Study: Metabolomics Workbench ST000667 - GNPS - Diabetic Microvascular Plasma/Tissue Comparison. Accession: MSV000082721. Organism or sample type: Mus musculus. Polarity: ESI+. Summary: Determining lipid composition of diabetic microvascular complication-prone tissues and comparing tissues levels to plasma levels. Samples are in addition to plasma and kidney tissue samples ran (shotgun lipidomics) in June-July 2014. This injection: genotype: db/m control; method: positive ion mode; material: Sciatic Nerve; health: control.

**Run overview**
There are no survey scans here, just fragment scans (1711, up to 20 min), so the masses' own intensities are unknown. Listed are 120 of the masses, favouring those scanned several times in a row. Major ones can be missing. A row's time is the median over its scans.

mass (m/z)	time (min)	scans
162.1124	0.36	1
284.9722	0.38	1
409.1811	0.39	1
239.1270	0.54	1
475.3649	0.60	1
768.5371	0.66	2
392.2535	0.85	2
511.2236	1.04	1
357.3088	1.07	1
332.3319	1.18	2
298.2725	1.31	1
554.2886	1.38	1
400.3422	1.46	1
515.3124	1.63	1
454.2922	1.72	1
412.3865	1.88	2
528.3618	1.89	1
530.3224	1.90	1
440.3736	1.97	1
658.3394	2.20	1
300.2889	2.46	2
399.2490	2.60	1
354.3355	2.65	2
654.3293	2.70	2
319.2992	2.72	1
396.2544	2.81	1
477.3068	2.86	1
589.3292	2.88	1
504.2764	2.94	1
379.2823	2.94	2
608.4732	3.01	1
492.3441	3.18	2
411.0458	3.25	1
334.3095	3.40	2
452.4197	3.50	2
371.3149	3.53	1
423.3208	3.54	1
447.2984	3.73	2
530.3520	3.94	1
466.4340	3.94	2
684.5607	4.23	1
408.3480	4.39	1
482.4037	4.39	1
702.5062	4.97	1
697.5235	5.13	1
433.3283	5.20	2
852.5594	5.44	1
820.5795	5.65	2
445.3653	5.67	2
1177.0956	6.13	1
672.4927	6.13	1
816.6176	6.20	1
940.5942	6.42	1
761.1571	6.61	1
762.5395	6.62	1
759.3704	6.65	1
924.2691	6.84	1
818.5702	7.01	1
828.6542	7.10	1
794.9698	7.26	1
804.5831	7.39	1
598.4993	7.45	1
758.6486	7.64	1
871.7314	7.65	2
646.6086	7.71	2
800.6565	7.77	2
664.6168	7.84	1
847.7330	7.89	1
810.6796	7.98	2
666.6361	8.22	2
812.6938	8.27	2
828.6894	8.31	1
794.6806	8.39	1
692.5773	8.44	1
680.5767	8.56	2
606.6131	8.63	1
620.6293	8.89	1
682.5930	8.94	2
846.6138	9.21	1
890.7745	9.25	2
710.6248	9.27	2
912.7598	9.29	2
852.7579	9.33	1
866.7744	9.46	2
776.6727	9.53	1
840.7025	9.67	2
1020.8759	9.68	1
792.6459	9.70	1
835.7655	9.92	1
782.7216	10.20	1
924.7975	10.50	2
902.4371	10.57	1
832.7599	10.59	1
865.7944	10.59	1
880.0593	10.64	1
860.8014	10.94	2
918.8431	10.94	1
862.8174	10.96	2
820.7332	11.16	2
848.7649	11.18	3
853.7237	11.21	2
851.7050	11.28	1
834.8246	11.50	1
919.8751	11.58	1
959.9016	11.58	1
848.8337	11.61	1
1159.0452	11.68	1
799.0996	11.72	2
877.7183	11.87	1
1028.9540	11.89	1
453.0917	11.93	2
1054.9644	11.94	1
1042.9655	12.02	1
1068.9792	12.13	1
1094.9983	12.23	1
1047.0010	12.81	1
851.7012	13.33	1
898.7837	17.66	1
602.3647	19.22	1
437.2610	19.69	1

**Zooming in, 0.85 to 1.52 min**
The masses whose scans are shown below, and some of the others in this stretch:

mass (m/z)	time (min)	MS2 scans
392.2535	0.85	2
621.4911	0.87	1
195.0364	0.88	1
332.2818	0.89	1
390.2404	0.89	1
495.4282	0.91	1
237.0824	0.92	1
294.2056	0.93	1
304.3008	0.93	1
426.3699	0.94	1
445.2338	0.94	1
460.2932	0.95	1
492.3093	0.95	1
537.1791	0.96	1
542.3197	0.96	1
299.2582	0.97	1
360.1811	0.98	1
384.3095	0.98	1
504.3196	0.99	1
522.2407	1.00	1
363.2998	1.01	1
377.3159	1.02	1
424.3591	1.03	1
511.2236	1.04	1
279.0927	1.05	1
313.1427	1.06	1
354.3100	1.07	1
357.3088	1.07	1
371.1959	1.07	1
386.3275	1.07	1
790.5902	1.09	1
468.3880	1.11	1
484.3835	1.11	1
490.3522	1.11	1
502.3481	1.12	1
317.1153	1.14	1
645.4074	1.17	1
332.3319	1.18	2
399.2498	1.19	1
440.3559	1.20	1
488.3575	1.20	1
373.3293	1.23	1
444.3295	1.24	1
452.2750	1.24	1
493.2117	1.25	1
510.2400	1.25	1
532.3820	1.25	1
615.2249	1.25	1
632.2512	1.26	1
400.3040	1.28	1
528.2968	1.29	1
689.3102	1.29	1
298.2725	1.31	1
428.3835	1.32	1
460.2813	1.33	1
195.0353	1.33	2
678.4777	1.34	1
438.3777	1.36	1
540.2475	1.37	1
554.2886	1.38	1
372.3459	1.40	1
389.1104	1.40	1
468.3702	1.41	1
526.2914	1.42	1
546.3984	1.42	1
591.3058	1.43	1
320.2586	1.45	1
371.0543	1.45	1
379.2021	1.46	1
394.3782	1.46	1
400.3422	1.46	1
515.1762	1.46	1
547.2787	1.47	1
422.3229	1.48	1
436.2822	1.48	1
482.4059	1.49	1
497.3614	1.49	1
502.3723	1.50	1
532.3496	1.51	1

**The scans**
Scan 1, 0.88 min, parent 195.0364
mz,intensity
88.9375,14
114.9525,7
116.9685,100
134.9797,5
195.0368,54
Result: Reads as inorganic or metal-containing ion.

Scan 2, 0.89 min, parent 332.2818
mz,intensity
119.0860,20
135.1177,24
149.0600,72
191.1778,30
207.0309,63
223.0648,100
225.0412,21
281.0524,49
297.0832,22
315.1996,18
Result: Reads as siloxane background ion.

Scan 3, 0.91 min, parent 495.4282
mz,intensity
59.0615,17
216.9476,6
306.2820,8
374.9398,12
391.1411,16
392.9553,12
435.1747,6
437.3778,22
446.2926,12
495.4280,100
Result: Small ions: 59.0615 C2H7N2+.

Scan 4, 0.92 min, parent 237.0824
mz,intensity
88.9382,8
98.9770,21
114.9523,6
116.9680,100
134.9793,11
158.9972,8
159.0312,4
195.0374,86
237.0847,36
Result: Reads as inorganic or metal-containing ion.

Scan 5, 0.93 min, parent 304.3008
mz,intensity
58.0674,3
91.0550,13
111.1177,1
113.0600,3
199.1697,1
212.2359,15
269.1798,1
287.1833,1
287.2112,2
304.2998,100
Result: Tentative composition C21H38N+. A better scan would help confirm this.

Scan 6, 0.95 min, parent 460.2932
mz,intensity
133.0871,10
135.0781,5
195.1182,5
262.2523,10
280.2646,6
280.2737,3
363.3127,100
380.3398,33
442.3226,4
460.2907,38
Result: [M+NH4]+ of C20H42O8S; a weak lead is CCCCCCCCCCCCOCCOCCOCCOCCOS(=O)(=O)O or something close to it. Likely class: Organic sulfuric acids and derivatives.
Fragment ions: 133.0871 = C6H13O3+ | 195.1182 = C15H15+ | 262.2523 = C18H32N+ | 280.2646 = C18H34NO+ | 363.3127 = C20H43O5+ (loss of H3NO3S) | 460.2907 = C20H46NO8S+ (precursor)

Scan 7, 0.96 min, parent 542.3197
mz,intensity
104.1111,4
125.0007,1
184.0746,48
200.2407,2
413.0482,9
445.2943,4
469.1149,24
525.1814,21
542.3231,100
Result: Likely the lipid LPC 20:5 (C28H48NO7P, [M+H]+).

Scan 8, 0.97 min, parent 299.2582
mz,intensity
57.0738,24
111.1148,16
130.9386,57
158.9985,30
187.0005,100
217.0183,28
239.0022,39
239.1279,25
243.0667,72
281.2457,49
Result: Tentative composition C18H35O3+. Some main peaks are unassigned, so the spectrum may be mixed.

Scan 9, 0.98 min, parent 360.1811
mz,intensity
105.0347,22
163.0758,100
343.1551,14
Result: [M+NH4]+ of C20H22O5; a weak lead is Di(propylene glycol) dibenzoate, CC(COCC(C)OC(=O)c1ccccc1)OC(=O)c1ccccc1 or something close to it.
Fragment ions: 105.0347 = C7H5O+ | 163.0758 = C10H11O2+ (loss of C10H15NO3) | 343.1551 = C20H23O5+ (loss of NH3)
Candidates for C20H22O5 [M+NH4]+, with the chance of each: Di(propylene glycol) dibenzoate, CC(COCC(C)OC(=O)c1ccccc1)OC(=O)c1ccccc1, p=40% | 3-(3-benzoyloxypropoxy)propyl benzoate, O=C(OCCCOCCCOC(=O)c1ccccc1)c1ccccc1, p=8% | 2-(2-benzoyloxypropoxy)propyl benzoate, CC(COC(=O)c1ccccc1)OCC(C)OC(=O)c1ccccc1, p=4% | 2-(1-benzoyloxypropan-2-yloxy)propyl benzoate, CC(COC(=O)c1ccccc1)OC(C)COC(=O)c1ccccc1, p=3% | something else, p=45%

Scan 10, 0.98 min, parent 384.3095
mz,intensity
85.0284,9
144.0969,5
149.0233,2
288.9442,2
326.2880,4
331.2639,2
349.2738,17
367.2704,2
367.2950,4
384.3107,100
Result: Tentative composition C22H42NO4+.
Fragment ions: 85.0284 = C4H5O2+ | 331.2639 = C22H35O2+ (loss of 2 H2O + NH3) | 349.2738 = C22H37O3+ (loss of H2O + NH3) | 384.3107 = C22H42NO4+ (precursor)
Candidates for C22H38O4 [M+NH4]+, with the chance of each: CC(O)C1(O)CCC2C3CCC4(C)CC(O)CCC4(C)C3C(O)CC21C, p=13% | 4-hydroxy-6-(11-hydroxyheptadecyl)-pyran-2-one, CCCCCCC(O)CCCCCCCCCCc1cc(O)cc(=O)o1, p=6% | something else, p=81%

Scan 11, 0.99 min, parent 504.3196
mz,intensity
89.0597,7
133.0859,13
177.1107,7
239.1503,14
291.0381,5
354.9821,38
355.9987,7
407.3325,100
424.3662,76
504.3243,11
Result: Mass differences fit SO3 to 424.3662. Small ions: 89.0597 C4H9O2+.

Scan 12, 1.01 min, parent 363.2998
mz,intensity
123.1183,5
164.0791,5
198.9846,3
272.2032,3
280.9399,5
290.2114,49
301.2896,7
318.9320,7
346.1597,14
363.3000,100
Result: Ion C22H39N2O2+, likely [M+H]+ of C22H38N2O2; structure open. A better scan would help confirm this.
Fragment ions: 123.1183 = C9H15+ | 290.2114 = C18H28NO2+ (loss of C4H11N) | 363.3000 = C22H39N2O2+ (precursor)
Candidates for C22H38N2O2 [M+H]+, with the chance of each: CCOC(=O)C(CCN(CC)CC)(CCN(CC)CC)c1ccccc1, p=11% | something else, p=89%

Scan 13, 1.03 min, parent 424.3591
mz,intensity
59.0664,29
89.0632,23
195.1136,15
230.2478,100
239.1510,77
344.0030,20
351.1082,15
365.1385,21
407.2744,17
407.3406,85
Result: Tentative composition C22H50NO6+. A better scan would help confirm this.
Fragment ions: 230.2478 = C14H32NO+ (loss of C8H18O5) | 239.1510 = C10H23O6+ (loss of C12H27N) | 407.3406 = C22H47O6+ (loss of NH3)

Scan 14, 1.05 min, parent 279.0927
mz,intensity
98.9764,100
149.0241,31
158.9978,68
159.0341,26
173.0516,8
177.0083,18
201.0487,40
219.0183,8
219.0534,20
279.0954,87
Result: The ion is C18H16OP+. Some main peaks are unassigned, so the spectrum may be mixed.

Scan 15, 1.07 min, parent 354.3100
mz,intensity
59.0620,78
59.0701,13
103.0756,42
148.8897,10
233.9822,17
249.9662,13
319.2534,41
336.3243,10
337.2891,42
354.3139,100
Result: Tentative composition C23H41NNa+. This ion alone may not settle the call.

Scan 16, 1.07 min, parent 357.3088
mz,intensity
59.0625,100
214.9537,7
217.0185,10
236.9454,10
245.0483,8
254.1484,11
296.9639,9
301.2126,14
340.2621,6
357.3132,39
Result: Tentative composition C20H41N2O3+. A better scan would help confirm this.

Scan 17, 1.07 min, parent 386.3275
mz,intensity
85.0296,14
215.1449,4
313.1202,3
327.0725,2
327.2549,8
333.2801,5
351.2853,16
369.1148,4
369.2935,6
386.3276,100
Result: Mass differences fit C3H9N to 327.2549. Small ions: 85.0296 C4H5O2+.

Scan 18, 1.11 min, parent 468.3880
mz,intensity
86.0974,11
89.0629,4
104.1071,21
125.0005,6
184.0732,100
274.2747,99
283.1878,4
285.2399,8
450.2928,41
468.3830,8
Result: Small ions: 104.1071 C5H14NO+, 86.0974 C5H12N+.

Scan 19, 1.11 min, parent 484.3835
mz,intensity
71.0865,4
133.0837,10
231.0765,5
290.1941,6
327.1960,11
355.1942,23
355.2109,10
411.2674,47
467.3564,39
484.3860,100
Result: Tentative composition C24H54NO8+. A better scan would help confirm this.

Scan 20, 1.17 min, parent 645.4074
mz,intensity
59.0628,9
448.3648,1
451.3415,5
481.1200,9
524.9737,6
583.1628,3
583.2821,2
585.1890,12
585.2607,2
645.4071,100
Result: The ion is C36H57N2O8+. This ion alone may not settle the call.

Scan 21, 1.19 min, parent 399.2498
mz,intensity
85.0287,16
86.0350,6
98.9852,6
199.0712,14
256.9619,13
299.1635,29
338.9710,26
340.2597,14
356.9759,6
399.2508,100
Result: [M+H]+ of C18H39O7P; best candidate, uncertain: Tri(butoxyethyl)phosphate, CCCCOCCOP(=O)(OCCOCCCC)OCCOCCCC.

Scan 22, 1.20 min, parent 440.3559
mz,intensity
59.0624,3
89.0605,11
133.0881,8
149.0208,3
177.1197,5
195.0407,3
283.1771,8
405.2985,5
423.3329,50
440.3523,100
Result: Mass differences fit NH3 to 423.3329. Small ions: 89.0605 C4H9O2+.

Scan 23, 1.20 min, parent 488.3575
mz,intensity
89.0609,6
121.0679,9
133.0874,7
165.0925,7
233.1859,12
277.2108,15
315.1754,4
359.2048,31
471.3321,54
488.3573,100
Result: Likely CC(C)(C)CC(C)(C)c1ccc(OCCOCCOCCOCCOCCOCCO)cc1 (C26H46O7, [M+NH4]+). Likely class: Benzene and substituted derivatives.
Fragment ions: 165.0925 = C10H13O2+ | 359.2048 = C18H31O7+ (*c1ccc(OCCOCCOCCOCCOCCOCCO)cc1) | 471.3321 = C26H47O7+ (loss of NH3) | 488.3573 = C26H50NO7+ (precursor)
Candidates for C26H46O7 [M+NH4]+, with the chance of each: CC(C)(C)CC(C)(C)c1ccc(OCCOCCOCCOCCOCCOCCO)cc1, p=77% | something else, p=23%

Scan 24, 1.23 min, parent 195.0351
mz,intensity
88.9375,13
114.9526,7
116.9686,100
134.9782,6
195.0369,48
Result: Reads as inorganic or metal-containing ion.

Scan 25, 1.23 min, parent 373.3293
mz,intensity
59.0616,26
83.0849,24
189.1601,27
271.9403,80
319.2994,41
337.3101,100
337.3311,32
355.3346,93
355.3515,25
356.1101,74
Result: Tentative composition C22H45O4+.

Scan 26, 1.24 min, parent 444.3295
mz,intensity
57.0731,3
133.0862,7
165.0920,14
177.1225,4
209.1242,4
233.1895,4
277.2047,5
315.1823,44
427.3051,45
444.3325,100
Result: Likely CC(C)(C)CC(C)(C)c1ccc(OCCOCCOCCOCCOCCO)cc1 (C24H42O6, [M+NH4]+). Likely class: Benzene and substituted derivatives.
Fragment ions: 165.0920 = C10H13O2+ | 233.1895 = C16H25O+ (*CCOc1ccc(C(C)(C)CC(C)(C)C)cc1) | 315.1823 = C16H27O6+ (*c1ccc(OCCOCCOCCOCCOCCO)cc1) | 427.3051 = C24H43O6+ (loss of NH3) | 444.3325 = C24H46NO6+ (precursor)
Candidates for C24H42O6 [M+NH4]+, with the chance of each: CC(C)(C)CC(C)(C)c1ccc(OCCOCCOCCOCCOCCO)cc1, p=75% | something else, p=25%

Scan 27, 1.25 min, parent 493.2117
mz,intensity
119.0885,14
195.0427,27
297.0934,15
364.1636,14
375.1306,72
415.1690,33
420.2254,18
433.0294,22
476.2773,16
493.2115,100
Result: Mass differences fit C6H6 to 415.1690.

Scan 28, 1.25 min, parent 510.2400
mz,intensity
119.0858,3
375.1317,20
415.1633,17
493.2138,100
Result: Candidate ion formulas, none certain: C28H36N3O4S+ 0.41.

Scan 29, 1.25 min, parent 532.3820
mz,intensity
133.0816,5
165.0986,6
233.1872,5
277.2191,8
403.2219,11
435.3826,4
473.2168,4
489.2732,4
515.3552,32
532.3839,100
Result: The ion is C28H54NO8+. A better scan would help confirm this.

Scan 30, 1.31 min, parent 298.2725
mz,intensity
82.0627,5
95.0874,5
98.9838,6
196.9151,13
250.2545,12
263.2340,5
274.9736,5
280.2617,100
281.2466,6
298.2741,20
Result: The ion is C18H36NO2+. A better scan would help confirm this.

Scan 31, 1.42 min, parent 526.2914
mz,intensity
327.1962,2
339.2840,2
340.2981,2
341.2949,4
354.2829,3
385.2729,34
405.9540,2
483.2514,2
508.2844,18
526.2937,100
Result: The ion is C27H45NO7P+.

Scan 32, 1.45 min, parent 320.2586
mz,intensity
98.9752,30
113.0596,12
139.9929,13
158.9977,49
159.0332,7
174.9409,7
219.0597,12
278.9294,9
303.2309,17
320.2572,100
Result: Tentative composition C20H34NO2+. A better scan would help confirm this.

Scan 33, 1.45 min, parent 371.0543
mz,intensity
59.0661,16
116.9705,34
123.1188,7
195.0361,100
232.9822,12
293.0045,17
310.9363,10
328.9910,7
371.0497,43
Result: Reads as metal adduct ion. A better scan would help confirm this.

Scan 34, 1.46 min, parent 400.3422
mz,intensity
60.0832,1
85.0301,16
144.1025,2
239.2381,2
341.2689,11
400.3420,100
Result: The ion is C23H46NO4+.

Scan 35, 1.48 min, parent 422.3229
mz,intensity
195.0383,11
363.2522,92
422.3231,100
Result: Tentatively the lipid CAR 16:0 (C23H45NO4, [M+Na]+).
Fragment ions: 363.2522 = C20H36NaO4+ (loss of C3H9N) | 422.3231 = C23H45NNaO4+ (precursor)

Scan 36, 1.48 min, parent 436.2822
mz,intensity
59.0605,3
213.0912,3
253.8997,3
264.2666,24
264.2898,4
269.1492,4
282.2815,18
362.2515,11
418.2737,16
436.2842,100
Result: Mass differences fit H2O to 418.2737. Small ions: 59.0605 C2H7N2+.

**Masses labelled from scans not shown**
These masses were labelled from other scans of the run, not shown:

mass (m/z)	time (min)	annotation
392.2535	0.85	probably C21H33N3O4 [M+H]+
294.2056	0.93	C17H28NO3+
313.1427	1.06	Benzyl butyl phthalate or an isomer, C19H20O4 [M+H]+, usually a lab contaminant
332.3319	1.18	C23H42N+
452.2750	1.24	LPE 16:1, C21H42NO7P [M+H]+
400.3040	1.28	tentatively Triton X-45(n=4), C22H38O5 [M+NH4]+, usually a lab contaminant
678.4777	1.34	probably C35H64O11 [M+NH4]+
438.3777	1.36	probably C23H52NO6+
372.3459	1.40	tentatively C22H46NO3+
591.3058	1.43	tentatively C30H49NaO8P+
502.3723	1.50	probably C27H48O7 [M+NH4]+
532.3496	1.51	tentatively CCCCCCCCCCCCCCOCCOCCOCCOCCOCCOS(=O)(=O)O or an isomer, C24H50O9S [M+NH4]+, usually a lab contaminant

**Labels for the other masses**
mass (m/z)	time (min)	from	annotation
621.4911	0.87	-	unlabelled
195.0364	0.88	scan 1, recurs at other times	probably an inorganic or metal-containing ion (perhaps background, or a peak's tail)
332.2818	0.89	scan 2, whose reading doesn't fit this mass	unlabelled
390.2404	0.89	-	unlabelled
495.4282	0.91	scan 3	unlabelled
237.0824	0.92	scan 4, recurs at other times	probably an inorganic or metal-containing ion (perhaps background, or a peak's tail)
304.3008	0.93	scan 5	tentatively C21H38N+
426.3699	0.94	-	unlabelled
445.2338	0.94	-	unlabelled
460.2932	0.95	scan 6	tentatively CCCCCCCCCCCCOCCOCCOCCOCCOS(=O)(=O)O or an isomer, C20H42O8S [M+NH4]+, usually a lab contaminant
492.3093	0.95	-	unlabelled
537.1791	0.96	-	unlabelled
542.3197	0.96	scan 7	likely LPC 20:5, C28H48NO7P [M+H]+
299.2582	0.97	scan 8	tentatively C18H35O3+ (the spectrum may be mixed)
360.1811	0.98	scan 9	tentatively Di(propylene glycol) dibenzoate or an isomer, C20H22O5 [M+NH4]+, usually a lab contaminant
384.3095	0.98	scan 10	tentatively C22H42NO4+
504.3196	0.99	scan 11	unlabelled
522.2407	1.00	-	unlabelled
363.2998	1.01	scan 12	probably C22H38N2O2 [M+H]+
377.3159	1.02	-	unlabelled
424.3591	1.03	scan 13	tentatively C22H50NO6+
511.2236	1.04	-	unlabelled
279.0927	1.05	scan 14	probably C18H16OP+ (the spectrum may be mixed)
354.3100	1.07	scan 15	tentatively C23H41NNa+
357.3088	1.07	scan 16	tentatively C20H41N2O3+
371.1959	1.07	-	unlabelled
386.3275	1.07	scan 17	unlabelled
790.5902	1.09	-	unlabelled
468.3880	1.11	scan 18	unlabelled
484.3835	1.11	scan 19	tentatively C24H54NO8+
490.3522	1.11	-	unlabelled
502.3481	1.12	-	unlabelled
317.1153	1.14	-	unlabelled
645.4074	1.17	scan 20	probably C36H57N2O8+
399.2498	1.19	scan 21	tentatively Tri(butoxyethyl)phosphate, C18H39O7P [M+H]+, usually a lab contaminant
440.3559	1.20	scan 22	unlabelled
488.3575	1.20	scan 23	likely CC(C)(C)CC(C)(C)c1ccc(OCCOCCOCCOCCOCCOCCO)cc1, C26H46O7 [M+NH4]+, usually a lab contaminant
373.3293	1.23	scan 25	tentatively C22H45O4+
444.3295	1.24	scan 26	likely CC(C)(C)CC(C)(C)c1ccc(OCCOCCOCCOCCOCCO)cc1, C24H42O6 [M+NH4]+, usually a lab contaminant
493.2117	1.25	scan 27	unlabelled
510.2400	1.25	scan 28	unlabelled
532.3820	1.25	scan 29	probably C28H54NO8+
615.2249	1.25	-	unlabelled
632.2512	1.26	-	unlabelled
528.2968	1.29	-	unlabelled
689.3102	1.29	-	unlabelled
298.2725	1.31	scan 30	probably C18H36NO2+
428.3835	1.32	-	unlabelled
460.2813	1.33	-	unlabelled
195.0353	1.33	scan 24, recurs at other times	probably an inorganic or metal-containing ion (perhaps background, or a peak's tail)
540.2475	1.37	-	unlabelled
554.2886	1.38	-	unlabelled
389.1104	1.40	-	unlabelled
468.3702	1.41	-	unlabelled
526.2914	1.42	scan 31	probably C27H45NO7P+
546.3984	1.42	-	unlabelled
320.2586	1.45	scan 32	tentatively C20H34NO2+
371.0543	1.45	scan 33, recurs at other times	probably a metal adduct ion (perhaps background, or a peak's tail)
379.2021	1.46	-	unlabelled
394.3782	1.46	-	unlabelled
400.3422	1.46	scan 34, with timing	probably [M+H]+ of the molecule that gives 422.3229 (tentatively CAR 16:0)
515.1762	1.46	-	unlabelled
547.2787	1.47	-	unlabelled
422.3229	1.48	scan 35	tentatively CAR 16:0, C23H45NO4 [M+Na]+
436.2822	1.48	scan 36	unlabelled
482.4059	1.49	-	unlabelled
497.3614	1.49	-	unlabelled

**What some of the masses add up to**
- At 1.48 min, 2 masses probably come from one molecule, tentatively CAR 16:0 (C23H45NO4): 422.3229 [M+Na]+ and 400.3422 [M+H]+.